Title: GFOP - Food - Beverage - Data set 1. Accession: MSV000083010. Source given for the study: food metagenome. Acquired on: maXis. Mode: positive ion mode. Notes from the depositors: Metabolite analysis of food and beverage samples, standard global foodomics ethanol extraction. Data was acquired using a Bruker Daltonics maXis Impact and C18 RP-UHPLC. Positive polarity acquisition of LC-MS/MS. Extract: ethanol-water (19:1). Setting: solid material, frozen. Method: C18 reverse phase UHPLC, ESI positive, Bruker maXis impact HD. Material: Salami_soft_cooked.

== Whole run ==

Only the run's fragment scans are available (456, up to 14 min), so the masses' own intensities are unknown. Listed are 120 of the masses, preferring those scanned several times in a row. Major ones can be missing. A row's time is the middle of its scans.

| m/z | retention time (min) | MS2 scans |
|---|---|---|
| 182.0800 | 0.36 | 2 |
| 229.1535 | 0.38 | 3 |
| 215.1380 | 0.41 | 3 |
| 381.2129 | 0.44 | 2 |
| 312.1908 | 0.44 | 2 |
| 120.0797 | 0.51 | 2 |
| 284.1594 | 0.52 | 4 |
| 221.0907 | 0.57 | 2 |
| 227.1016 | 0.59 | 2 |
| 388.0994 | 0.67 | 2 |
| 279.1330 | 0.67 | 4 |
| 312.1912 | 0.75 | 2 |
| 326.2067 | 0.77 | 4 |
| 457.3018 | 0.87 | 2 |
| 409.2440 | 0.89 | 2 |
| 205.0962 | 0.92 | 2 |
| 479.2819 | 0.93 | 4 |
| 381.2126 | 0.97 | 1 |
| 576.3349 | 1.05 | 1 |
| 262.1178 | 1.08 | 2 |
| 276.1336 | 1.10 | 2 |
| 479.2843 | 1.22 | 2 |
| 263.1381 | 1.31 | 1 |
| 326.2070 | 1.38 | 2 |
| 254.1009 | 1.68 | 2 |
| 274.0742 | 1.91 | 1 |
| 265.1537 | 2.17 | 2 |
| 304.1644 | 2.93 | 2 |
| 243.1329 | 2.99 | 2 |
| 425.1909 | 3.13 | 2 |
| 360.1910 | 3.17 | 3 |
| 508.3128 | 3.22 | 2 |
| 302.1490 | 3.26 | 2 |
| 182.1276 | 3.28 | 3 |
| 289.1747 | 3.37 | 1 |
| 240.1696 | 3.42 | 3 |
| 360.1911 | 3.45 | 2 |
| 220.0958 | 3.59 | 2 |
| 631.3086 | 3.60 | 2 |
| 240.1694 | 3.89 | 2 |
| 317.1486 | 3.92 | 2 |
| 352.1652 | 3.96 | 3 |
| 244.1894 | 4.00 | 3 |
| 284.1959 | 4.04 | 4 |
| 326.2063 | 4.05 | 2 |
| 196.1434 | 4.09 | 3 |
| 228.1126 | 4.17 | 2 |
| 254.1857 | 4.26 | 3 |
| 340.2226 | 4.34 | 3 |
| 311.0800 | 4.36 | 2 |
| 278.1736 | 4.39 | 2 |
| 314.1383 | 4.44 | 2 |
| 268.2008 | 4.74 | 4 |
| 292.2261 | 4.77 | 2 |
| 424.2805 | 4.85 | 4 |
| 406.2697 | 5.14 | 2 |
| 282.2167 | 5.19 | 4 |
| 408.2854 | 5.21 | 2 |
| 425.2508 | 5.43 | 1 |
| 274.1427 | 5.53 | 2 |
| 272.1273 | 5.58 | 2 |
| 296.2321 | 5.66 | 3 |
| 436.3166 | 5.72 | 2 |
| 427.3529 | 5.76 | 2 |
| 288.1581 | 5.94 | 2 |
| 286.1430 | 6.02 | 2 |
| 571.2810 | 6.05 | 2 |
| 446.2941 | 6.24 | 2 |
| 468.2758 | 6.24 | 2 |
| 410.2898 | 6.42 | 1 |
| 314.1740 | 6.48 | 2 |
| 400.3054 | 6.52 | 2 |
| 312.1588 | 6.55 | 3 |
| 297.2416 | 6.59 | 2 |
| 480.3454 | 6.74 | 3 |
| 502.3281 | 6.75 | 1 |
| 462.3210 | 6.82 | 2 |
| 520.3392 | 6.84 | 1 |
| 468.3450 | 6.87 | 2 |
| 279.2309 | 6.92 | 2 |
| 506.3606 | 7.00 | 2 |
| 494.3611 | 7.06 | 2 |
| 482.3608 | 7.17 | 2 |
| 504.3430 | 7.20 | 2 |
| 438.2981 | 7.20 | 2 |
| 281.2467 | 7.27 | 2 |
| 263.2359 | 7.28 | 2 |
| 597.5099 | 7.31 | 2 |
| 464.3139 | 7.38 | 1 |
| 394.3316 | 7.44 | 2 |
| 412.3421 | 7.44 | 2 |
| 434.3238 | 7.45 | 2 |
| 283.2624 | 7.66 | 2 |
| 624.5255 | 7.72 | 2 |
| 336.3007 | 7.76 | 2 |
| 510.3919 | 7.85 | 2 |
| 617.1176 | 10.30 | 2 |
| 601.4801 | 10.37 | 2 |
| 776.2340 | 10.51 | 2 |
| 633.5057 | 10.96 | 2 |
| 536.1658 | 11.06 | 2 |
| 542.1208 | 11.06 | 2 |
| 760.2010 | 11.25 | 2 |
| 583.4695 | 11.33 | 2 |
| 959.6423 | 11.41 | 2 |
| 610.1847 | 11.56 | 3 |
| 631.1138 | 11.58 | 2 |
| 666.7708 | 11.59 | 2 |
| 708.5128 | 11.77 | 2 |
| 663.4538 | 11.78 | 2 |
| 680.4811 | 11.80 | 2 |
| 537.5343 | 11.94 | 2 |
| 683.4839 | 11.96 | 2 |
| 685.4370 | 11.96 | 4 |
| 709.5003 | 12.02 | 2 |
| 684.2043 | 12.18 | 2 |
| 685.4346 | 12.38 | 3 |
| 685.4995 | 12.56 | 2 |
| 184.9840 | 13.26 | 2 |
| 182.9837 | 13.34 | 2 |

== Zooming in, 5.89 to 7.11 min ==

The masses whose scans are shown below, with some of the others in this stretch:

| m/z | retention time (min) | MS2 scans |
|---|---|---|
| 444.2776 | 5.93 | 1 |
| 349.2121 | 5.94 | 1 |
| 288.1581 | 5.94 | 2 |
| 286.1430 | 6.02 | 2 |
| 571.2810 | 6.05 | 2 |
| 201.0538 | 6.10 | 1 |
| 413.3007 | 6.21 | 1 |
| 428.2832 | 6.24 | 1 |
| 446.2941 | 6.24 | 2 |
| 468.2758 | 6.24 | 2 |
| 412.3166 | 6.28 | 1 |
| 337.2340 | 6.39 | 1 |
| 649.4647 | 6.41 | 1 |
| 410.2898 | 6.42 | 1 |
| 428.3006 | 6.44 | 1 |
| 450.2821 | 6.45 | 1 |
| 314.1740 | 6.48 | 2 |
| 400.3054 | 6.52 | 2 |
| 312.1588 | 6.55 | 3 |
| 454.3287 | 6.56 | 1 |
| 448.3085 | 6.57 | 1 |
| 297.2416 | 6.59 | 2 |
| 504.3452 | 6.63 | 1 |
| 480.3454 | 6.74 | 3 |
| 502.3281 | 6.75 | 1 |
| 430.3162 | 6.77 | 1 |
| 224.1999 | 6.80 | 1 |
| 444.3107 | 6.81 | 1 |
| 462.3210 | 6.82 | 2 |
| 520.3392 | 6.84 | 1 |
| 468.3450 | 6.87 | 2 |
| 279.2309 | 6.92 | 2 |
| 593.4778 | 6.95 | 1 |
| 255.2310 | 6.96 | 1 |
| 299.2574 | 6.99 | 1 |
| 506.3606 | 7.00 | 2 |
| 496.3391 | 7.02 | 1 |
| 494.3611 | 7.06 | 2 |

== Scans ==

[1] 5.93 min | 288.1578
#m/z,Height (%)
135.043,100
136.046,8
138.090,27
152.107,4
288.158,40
Neutral formula C17H21NO3 ([M+H]+); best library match Piperanine, SMILES O=C(C=CCCc1ccc2c(c1)OCO2)N1CCCCC1. (Organoheterocyclic compounds > Benzodioxoles).
Fragment ions:
- 135.043 C8H7O2+ methylenedioxybenzyl or methoxybenzoyl
- 138.090 C8H12NO+ (*C=CC(=O)N1CCCCC1)
- 152.107 C9H14NO+ (*CC=CC(=O)N1CCCCC1)
- 288.158 precursor

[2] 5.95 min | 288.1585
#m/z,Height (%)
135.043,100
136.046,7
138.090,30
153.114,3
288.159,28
[M+H]+ of Piperanine (C17H21NO3); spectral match. O=C(C=CCCc1ccc2c(c1)OCO2)N1CCCCC1 Isomers are not excluded. Compound class: Benzodioxoles.
Fragment ions:
- 135.043 C8H7O2+ methylenedioxybenzyl or methoxybenzoyl
- 138.090 C8H12NO+ (*C=CC(=O)N1CCCCC1)
- 288.159 precursor

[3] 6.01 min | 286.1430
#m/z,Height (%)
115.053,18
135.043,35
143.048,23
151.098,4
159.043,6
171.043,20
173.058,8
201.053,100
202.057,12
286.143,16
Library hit: Piperine; C17H19NO3; [M+H]+; O=C(C=CC=Cc1ccc2c(c1)OCO2)N1CCCCC1. A positional isomer or stereoisomer could give the same spectrum. Compound class: Alkaloids and derivatives.
Fragment ions:
- 115.053 C9H7+
- 135.043 C8H7O2+
- 143.048 C10H7O+
- 159.043 C10H7O2+
- 171.043 C11H7O2+
- 173.058 C11H9O2+ (*C=CC=Cc1ccc2c(c1)OCO2)
- 201.053 C12H9O3+ (*C(=O)C=CC=Cc1ccc2c(c1)OCO2)
- 286.143 precursor

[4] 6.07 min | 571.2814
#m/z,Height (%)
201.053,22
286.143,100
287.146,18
Elutes with scan 3, and together they fit one molecule, C17H19NO3, as [M+H]+ there and [2M+H]+ here. So this ion is probably C34H39N2O6+.
Fragment ions:
- 201.053 C12H9O3+
- 286.143 C17H20NO3+

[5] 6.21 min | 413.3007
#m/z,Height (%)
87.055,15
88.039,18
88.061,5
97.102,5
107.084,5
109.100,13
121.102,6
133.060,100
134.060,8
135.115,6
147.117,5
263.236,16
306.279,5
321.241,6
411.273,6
Likely formula C22H40N2O5 ([M+H]+, ion C22H41N2O5+). (p = 0.73).
Fragment ions:
- 87.055 C3H7N2O+
- 88.039 C3H6NO2+
- 107.084 C8H11+
- 109.100 C8H13+
- 121.102 C9H13+
- 133.060 C4H9N2O3+
- 134.060 C8H8NO+
- 135.115 C10H15+
- 147.117 C11H15+
- 263.236 C18H31O+
- 306.279 C20H36NO+
- 321.241 C20H33O3+

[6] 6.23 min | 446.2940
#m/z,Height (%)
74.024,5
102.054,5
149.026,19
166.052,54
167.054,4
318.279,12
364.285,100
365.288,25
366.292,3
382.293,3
Best ion formula, uncertain: C23H44NO5S+. This ion alone may not settle the call. (p = 0.51).
Fragment ions:
- 74.024 C2H4NO2+
- 102.054 C4H8NO2+
- 149.026 C5H9O3S+
- 166.052 C5H12NO3S+

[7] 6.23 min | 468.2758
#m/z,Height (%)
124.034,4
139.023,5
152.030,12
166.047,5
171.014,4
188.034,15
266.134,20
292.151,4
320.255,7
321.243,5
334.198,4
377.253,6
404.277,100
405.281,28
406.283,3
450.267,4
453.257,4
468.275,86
Candidate ion formulas, none certain: C21H42NO10+ 0.49. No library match.

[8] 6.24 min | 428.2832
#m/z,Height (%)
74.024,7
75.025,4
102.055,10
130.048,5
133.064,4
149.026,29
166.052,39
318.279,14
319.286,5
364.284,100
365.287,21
Likely formula C23H41NO4S ([M+H]+, ion C23H42NO4S+).

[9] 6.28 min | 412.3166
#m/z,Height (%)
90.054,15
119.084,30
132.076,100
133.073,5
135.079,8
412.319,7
Small ions: 90.054 C3H8NO2+. Candidate ion formulas, none certain: C22H42N3O4+ 0.49. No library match.

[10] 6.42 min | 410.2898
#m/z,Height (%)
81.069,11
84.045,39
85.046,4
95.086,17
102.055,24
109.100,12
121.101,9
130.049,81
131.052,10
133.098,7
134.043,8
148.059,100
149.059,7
Likely formula C23H39NO5 ([M+H]+, ion C23H40NO5+). (p = 0.97). Likely class: Carboxylic acids and derivatives.
Fragment ions:
- 81.069 C6H9+
- 84.045 C4H6NO+
- 95.086 C7H11+
- 102.055 C4H8NO2+
- 109.100 C8H13+
- 121.101 C9H13+
- 130.049 C5H8NO3+
- 134.043 C4H8NO4+
- 148.059 C5H10NO4+
- 149.059 C9H9O2+

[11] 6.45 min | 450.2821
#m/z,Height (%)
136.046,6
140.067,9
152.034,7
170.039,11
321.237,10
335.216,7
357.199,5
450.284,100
Best ion formula, uncertain: C23H41NNaO6+. (p = 0.50).
Fragment ions:
- 140.067 C5H11NNaO2+
- 152.034 C7H6NO3+
- 321.237 C18H34NaO3+
- 335.216 C18H32NaO4+
- 450.284 precursor

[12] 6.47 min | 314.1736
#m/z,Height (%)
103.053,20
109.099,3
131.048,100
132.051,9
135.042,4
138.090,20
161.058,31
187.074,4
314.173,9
Ion formula C19H24NO3+; adduct and structure open. (p = 1.00). Likely class: Benzodioxoles.
Fragment ions:
- 103.053 C8H7+
- 131.048 C9H7O+
- 135.042 C8H7O2+
- 138.090 C8H12NO+
- 161.058 C10H9O2+
- 314.173 precursor

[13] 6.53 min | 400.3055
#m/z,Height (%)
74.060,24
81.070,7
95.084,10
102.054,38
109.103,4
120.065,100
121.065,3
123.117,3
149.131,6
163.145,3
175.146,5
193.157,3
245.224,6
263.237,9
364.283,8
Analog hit: 3-hydroxyhexadecanoyl homoserine | CCCCCCCCCCCCCC(O)CC(=O)NC(CCO)C(=O)O | [M+H]+ | delta +26.0157 | +C2H2. 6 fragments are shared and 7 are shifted. Formula C22H41NO5, [M+H]+. Probably C2H2 more (two carbons and a double bond); the site is not known. The link is tentative.
Fragment ions:
- 74.060 C3H8NO+
- 81.070 C6H9+
- 95.084 C7H11+
- 102.054 C4H8NO2+
- 120.065 C4H10NO3+
- 123.117 C9H15+
- 149.131 C11H17+
- 175.146 C13H19+
- 263.237 C18H31O+
- 364.283 C22H38NO3+

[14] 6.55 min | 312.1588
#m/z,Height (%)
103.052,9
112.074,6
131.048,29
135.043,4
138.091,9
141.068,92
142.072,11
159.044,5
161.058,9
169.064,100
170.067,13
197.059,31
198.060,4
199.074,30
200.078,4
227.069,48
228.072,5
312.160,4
Ion formula C19H22NO3+; adduct and structure open. (p = 1.00). Likely class: Benzodioxoles.
Fragment ions:
- 103.052 C8H7+
- 112.074 C6H10NO+
- 131.048 C9H7O+
- 138.091 C8H12NO+
- 141.068 C11H9+
- 159.044 C10H7O2+
- 161.058 C10H9O2+
- 169.064 C12H9O+
- 197.059 C13H9O2+
- 199.074 C13H11O2+
- 227.069 C14H11O3+
- 312.160 precursor

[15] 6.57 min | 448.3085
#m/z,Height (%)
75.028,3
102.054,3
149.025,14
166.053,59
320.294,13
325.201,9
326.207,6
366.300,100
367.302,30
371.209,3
Likely formula C23H45NO5S ([M+H]+, ion C23H46NO5S+). (p = 0.78). Likely class: Carboxylic acids and derivatives.
Candidates for C23H45NO5S [M+H]+, with the chance of each:
- CCCCCCC(O)CCCCCCCCCCC(=O)NC(CCS(C)=O)C(=O)O (in silico): 0.19
- CCCCCCCCCCCCCCCC(O)CC(=O)NC(CCS(C)=O)C(=O)O (in silico): 0.03
- something else: 0.78
Fragment ions:
- 149.025 C5H9O3S+
- 166.053 C5H12NO3S+
- 320.294 C21H38NO+
- 325.201 C15H33O5S+
- 366.300 C22H40NO3+

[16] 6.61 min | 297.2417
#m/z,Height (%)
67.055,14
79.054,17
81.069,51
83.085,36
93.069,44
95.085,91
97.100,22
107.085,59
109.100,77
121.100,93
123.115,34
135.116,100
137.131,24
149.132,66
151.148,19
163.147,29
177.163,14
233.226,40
Ion formula C18H33O3+; adduct and structure open. (p = 0.99).
Fragment ions:
- 67.055 C5H7+
- 79.054 C6H7+
- 81.069 C6H9+
- 83.085 C6H11+
- 93.069 C7H9+
- 95.085 C7H11+
- 97.100 C7H13+
- 107.085 C8H11+
- 109.100 C8H13+
- 121.100 C9H13+
- 123.115 C9H15+
- 135.116 C10H15+
- 137.131 C10H17+
- 149.132 C11H17+
- 151.148 C11H19+
- 163.147 C12H19+
- 177.163 C13H21+
- 233.226 C17H29+

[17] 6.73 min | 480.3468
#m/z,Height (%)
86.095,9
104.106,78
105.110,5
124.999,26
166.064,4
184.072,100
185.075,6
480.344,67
Ion formula C24H51NO6P+; adduct and structure open. (p = 1.00). Likely class: Glycerophospholipids.
Fragment ions:
- 86.095 C5H12N+
- 104.106 C5H14NO+
- 124.999 C2H6O4P+
- 184.072 C5H15NO4P+
- 480.344 precursor

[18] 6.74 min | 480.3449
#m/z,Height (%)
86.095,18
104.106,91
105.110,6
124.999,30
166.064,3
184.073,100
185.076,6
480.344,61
Ion formula C24H51NO6P+; adduct and structure open. (p = 1.00). Likely class: Glycerophospholipids.
Fragment ions:
- 86.095 C5H12N+
- 104.106 C5H14NO+
- 124.999 C2H6O4P+
- 184.073 C5H15NO4P+
- 480.344 precursor

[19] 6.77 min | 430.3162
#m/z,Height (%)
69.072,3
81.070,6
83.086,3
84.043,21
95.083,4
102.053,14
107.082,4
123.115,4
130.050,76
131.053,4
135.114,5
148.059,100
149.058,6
[M+H]+ of C23H43NO6; a weak lead is 2-(12-hydroxyoctadecanoylamino)pentanedioic acid, CCCCCCC(O)CCCCCCCCCCC(=O)NC(CCC(=O)O)C(=O)O or something close to it. (p = 0.53). Likely class: Carboxylic acids and derivatives.
Candidates for C23H43NO6 [M+H]+, with the chance of each:
- 2-(12-hydroxyoctadecanoylamino)pentanedioic acid, CCCCCCC(O)CCCCCCCCCCC(=O)NC(CCC(=O)O)C(=O)O: 0.33
- 3-hydroxyoctadecanoyl glutamic acid, CCCCCCCCCCCCCCCC(O)CC(=O)NC(CCC(=O)O)C(=O)O (in silico): 0.06
- something else: 0.61
Fragment ions:
- 81.070 C6H9+
- 84.043 C4H6NO+
- 130.050 C5H8NO3+
- 148.059 C5H10NO4+
- 149.058 C9H9O2+

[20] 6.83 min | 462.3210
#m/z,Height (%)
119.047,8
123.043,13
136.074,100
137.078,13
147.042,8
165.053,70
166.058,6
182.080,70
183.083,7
Ion formula C27H44NO5+; adduct and structure open. (p = 1.00). Likely class: Carboxylic acids and derivatives.
Fragment ions:
- 119.047 C8H7O+
- 123.043 C7H7O2+
- 136.074 C8H10NO+
- 147.042 C9H7O2+
- 165.053 C9H9O3+
- 182.080 C9H12NO3+

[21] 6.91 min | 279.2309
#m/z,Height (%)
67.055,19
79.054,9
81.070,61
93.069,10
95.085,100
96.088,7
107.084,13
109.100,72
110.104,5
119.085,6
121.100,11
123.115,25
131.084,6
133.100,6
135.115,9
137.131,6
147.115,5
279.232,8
Lipid FA 18:3 (C18H30O2, [M+H]+), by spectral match. (fatty acid).
Fragment ions:
- 67.055 C5H7+
- 79.054 C6H7+
- 81.070 C6H9+
- 93.069 C7H9+
- 95.085 C7H11+
- 107.084 C8H11+
- 109.100 C8H13+
- 119.085 C9H11+
- 121.100 C9H13+
- 123.115 C9H15+
- 131.084 C10H11+
- 133.100 C10H13+
- 135.115 C10H15+
- 137.131 C10H17+
- 147.115 C11H15+
- 279.232 precursor

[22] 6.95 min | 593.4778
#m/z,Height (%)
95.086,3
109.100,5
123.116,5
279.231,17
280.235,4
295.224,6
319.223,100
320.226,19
Best ion formula, uncertain: C36H65O6+. (p = 0.90).
Fragment ions:
- 109.100 C8H13+
- 123.116 C9H15+
- 279.231 C18H31O2+
- 295.224 C18H31O3+
- 319.223 C20H31O3+

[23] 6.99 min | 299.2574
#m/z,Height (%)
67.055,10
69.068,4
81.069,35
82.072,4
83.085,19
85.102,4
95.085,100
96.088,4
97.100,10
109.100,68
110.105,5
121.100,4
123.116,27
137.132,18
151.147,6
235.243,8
A weak lead: MG 15:0, C18H36O4, [M+H-H2O]+. (p = 0.60).
Fragment ions:
- 67.055 C5H7+
- 69.068 C5H9+
- 81.069 C6H9+
- 83.085 C6H11+
- 85.102 C6H13+
- 95.085 C7H11+
- 97.100 C7H13+
- 109.100 C8H13+
- 121.100 C9H13+
- 123.116 C9H15+
- 137.132 C10H17+
- 151.147 C11H19+

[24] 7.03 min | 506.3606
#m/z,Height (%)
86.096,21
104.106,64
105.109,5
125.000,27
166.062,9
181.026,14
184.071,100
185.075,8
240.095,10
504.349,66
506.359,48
[M+H]+ of LPC O-18:2, C26H52NO6P. (p = 0.93).
Fragment ions:
- 86.096 C5H12N+
- 104.106 C5H14NO+
- 166.062 C5H13NO3P+
- 184.071 C5H15NO4P+
- 506.359 precursor

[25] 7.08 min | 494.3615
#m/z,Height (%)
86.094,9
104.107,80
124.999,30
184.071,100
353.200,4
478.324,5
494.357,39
[M+H]+ of LPC O-17:1, C25H52NO6P. (p = 0.91).
Fragment ions:
- 104.107 C5H14NO+
- 124.999 C2H6O4P+
- 184.071 C5H15NO4P+
- 478.324 C24H49NO6P+
- 494.357 precursor

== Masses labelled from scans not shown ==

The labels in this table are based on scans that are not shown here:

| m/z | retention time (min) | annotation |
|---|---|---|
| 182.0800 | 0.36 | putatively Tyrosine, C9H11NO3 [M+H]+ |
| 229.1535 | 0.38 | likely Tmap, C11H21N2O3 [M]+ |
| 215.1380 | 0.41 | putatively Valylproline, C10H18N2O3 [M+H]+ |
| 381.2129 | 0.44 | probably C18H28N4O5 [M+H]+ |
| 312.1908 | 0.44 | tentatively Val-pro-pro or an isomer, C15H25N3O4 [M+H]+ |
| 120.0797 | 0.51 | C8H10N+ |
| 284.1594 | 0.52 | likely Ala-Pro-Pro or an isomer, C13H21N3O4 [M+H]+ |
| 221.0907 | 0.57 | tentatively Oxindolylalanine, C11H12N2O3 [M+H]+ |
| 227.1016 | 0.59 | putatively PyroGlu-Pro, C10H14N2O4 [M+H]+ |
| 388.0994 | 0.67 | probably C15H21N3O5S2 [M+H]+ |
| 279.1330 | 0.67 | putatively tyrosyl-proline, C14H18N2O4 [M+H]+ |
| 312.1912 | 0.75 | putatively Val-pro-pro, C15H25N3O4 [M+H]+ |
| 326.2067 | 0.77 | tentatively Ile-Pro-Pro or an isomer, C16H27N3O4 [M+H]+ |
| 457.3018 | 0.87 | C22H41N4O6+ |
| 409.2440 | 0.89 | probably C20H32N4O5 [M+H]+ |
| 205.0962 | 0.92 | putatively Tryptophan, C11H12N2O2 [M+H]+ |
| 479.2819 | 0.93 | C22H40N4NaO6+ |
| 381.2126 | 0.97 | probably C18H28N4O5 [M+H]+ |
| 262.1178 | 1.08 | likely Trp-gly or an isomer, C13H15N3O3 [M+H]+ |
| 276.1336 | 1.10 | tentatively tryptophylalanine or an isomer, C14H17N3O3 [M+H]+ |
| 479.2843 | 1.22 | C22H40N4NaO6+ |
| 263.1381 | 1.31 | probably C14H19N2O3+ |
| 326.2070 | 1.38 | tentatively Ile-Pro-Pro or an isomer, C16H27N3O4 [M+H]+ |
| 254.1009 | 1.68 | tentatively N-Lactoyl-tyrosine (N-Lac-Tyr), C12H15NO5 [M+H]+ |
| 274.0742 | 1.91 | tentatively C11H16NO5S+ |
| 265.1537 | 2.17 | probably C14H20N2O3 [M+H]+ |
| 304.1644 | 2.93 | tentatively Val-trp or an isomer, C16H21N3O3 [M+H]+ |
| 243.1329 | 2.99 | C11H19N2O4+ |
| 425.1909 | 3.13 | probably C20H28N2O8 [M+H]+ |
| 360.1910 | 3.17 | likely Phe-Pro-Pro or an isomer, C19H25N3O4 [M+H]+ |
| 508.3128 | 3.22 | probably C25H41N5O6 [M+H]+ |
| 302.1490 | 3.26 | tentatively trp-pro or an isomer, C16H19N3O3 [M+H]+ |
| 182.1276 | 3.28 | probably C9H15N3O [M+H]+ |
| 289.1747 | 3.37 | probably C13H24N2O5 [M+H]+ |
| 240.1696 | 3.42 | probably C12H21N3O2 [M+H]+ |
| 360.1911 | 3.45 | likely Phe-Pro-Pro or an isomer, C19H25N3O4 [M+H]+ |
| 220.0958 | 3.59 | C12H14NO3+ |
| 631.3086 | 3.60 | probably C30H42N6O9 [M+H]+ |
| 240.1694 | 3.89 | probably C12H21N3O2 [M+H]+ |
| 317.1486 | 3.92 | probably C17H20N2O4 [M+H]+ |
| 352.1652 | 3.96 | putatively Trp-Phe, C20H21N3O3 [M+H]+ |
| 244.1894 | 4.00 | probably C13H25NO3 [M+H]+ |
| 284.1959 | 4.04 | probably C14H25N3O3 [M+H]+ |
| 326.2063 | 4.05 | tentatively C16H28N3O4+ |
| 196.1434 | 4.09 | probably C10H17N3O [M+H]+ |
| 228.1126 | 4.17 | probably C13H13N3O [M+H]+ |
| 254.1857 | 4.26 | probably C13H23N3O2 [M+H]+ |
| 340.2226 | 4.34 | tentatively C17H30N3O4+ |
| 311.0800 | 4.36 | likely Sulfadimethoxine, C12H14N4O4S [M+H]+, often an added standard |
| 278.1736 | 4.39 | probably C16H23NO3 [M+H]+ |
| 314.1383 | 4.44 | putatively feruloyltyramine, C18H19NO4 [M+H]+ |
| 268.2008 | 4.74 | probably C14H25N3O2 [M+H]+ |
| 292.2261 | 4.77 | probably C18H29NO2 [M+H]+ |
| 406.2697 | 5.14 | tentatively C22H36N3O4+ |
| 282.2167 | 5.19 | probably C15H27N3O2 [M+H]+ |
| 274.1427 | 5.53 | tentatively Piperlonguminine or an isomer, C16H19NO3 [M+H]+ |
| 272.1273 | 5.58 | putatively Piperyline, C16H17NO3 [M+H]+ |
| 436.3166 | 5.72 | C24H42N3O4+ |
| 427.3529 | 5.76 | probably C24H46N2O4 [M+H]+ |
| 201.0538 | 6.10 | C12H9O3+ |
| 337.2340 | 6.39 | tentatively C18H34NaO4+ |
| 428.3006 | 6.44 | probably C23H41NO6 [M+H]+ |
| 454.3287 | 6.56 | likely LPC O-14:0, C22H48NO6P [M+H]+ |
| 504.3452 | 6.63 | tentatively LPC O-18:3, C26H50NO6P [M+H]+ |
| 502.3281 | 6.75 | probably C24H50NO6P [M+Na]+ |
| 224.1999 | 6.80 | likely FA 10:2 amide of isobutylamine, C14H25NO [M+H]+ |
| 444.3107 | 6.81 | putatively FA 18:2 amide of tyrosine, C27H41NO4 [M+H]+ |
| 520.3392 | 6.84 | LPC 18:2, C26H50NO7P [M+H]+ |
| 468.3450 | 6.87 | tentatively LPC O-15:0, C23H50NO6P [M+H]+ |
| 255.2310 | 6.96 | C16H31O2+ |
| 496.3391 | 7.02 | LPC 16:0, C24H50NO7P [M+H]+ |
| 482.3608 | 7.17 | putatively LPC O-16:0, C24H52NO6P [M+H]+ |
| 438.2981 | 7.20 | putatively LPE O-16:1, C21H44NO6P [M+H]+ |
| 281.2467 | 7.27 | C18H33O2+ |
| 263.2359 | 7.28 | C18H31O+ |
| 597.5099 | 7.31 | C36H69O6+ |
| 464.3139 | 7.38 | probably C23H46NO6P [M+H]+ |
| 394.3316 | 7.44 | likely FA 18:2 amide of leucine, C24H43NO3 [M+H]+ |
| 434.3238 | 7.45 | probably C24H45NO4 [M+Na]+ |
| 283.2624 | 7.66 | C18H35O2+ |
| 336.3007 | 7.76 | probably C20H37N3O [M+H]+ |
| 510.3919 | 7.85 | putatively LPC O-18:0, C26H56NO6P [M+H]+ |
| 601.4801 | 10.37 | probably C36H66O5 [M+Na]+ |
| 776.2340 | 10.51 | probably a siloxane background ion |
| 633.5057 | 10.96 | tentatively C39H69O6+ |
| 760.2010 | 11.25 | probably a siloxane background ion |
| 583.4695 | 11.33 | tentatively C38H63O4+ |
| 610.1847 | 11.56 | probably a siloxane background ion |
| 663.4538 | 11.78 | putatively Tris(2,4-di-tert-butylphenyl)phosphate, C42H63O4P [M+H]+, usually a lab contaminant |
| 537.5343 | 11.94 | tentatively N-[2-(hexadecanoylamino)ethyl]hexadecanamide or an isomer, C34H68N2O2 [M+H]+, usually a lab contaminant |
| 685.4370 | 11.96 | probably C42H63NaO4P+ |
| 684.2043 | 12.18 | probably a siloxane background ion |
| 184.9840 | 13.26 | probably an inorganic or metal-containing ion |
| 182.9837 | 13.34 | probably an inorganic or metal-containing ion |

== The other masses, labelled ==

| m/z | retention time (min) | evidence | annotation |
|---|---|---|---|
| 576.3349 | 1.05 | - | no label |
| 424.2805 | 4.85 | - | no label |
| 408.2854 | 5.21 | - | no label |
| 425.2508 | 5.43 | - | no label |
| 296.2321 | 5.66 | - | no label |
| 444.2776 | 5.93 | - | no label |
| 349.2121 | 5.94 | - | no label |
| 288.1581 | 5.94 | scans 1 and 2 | putatively Piperanine, C17H21NO3 [M+H]+ |
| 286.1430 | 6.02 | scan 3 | putatively Piperine, C17H19NO3 [M+H]+ |
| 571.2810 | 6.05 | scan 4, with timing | probably [2M+H]+ of the molecule that gives 286.1430 (putatively Piperine) |
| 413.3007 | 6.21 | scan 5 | probably C22H40N2O5 [M+H]+ |
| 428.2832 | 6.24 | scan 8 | probably C23H41NO4S [M+H]+ |
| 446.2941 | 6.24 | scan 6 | tentatively C23H44NO5S+ |
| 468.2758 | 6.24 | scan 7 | no label |
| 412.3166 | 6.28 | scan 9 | no label |
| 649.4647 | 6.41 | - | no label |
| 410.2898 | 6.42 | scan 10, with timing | probably [M+H-H2O]+ of the molecule that gives 428.3006 (C23H41NO6) |
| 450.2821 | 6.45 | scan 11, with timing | probably [M+Na]+ of the molecule that gives 428.3006 (C23H41NO6) |
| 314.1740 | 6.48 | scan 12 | C19H24NO3+ |
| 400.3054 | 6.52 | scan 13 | probably C22H41NO5 [M+H]+ |
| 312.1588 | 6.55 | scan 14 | C19H22NO3+ |
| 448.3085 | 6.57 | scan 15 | probably C23H45NO5S [M+H]+ |
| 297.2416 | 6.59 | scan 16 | C18H33O3+ |
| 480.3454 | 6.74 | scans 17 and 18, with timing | probably [M+H]+ of the molecule that gives 502.3281 (C24H50NO6P) |
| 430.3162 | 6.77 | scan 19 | tentatively 2-(12-hydroxyoctadecanoylamino)pentanedioic acid or an isomer, C23H43NO6 [M+H]+ |
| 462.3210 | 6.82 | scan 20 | C27H44NO5+ |
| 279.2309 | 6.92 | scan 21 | putatively FA 18:3, C18H30O2 [M+H]+ |
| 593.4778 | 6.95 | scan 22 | tentatively C36H65O6+ |
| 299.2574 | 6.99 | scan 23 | tentatively MG 15:0, C18H36O4 [M+H-H2O]+ |
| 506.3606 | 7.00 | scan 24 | LPC O-18:2, C26H52NO6P [M+H]+ |
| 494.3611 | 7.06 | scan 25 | LPC O-17:1, C25H52NO6P [M+H]+ |
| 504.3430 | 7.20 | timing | probably [M+Na]+ of the molecule that gives 482.3608 (putatively LPC O-16:0) |
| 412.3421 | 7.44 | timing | probably [M+H]+ of the molecule that gives 434.3238 (C24H45NO4) |
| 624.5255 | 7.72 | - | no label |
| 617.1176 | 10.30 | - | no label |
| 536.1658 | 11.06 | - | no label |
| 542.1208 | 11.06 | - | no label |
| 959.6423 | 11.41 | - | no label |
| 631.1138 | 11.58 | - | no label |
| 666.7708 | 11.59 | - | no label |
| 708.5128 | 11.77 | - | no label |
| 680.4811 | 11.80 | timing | probably [M+NH4]+ of the molecule that gives 663.4538 (putatively Tris(2,4-di-tert-butylphenyl)phosphate), usually a lab contaminant |
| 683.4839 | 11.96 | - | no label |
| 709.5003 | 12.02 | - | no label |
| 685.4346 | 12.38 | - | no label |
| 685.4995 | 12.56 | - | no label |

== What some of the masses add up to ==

- At 6.02 min, 2 masses probably come from one molecule, putatively Piperine (C17H19NO3): 286.1430 [M+H]+ and 571.2810 [2M+H]+.
- At 6.44 min, 3 masses probably come from one molecule, C23H41NO6: 428.3006 [M+H]+, 450.2821 [M+Na]+ and 410.2898 [M+H-H2O]+.
- At 6.75 min, 2 masses probably come from one molecule, C24H50NO6P: 502.3281 [M+Na]+ and 480.3454 [M+H]+.
- At 7.17 min, 2 masses probably come from one molecule, putatively LPC O-16:0 (C24H52NO6P): 482.3608 [M+H]+ and 504.3430 [M+Na]+.
- At 7.45 min, 2 masses probably come from one molecule, C24H45NO4: 434.3238 [M+Na]+ and 412.3421 [M+H]+.
- At 11.78 min, 2 masses probably come from one molecule, putatively Tris(2,4-di-tert-butylphenyl)phosphate (C42H63O4P), usually a lab contaminant: 663.4538 [M+H]+ and 680.4811 [M+NH4]+.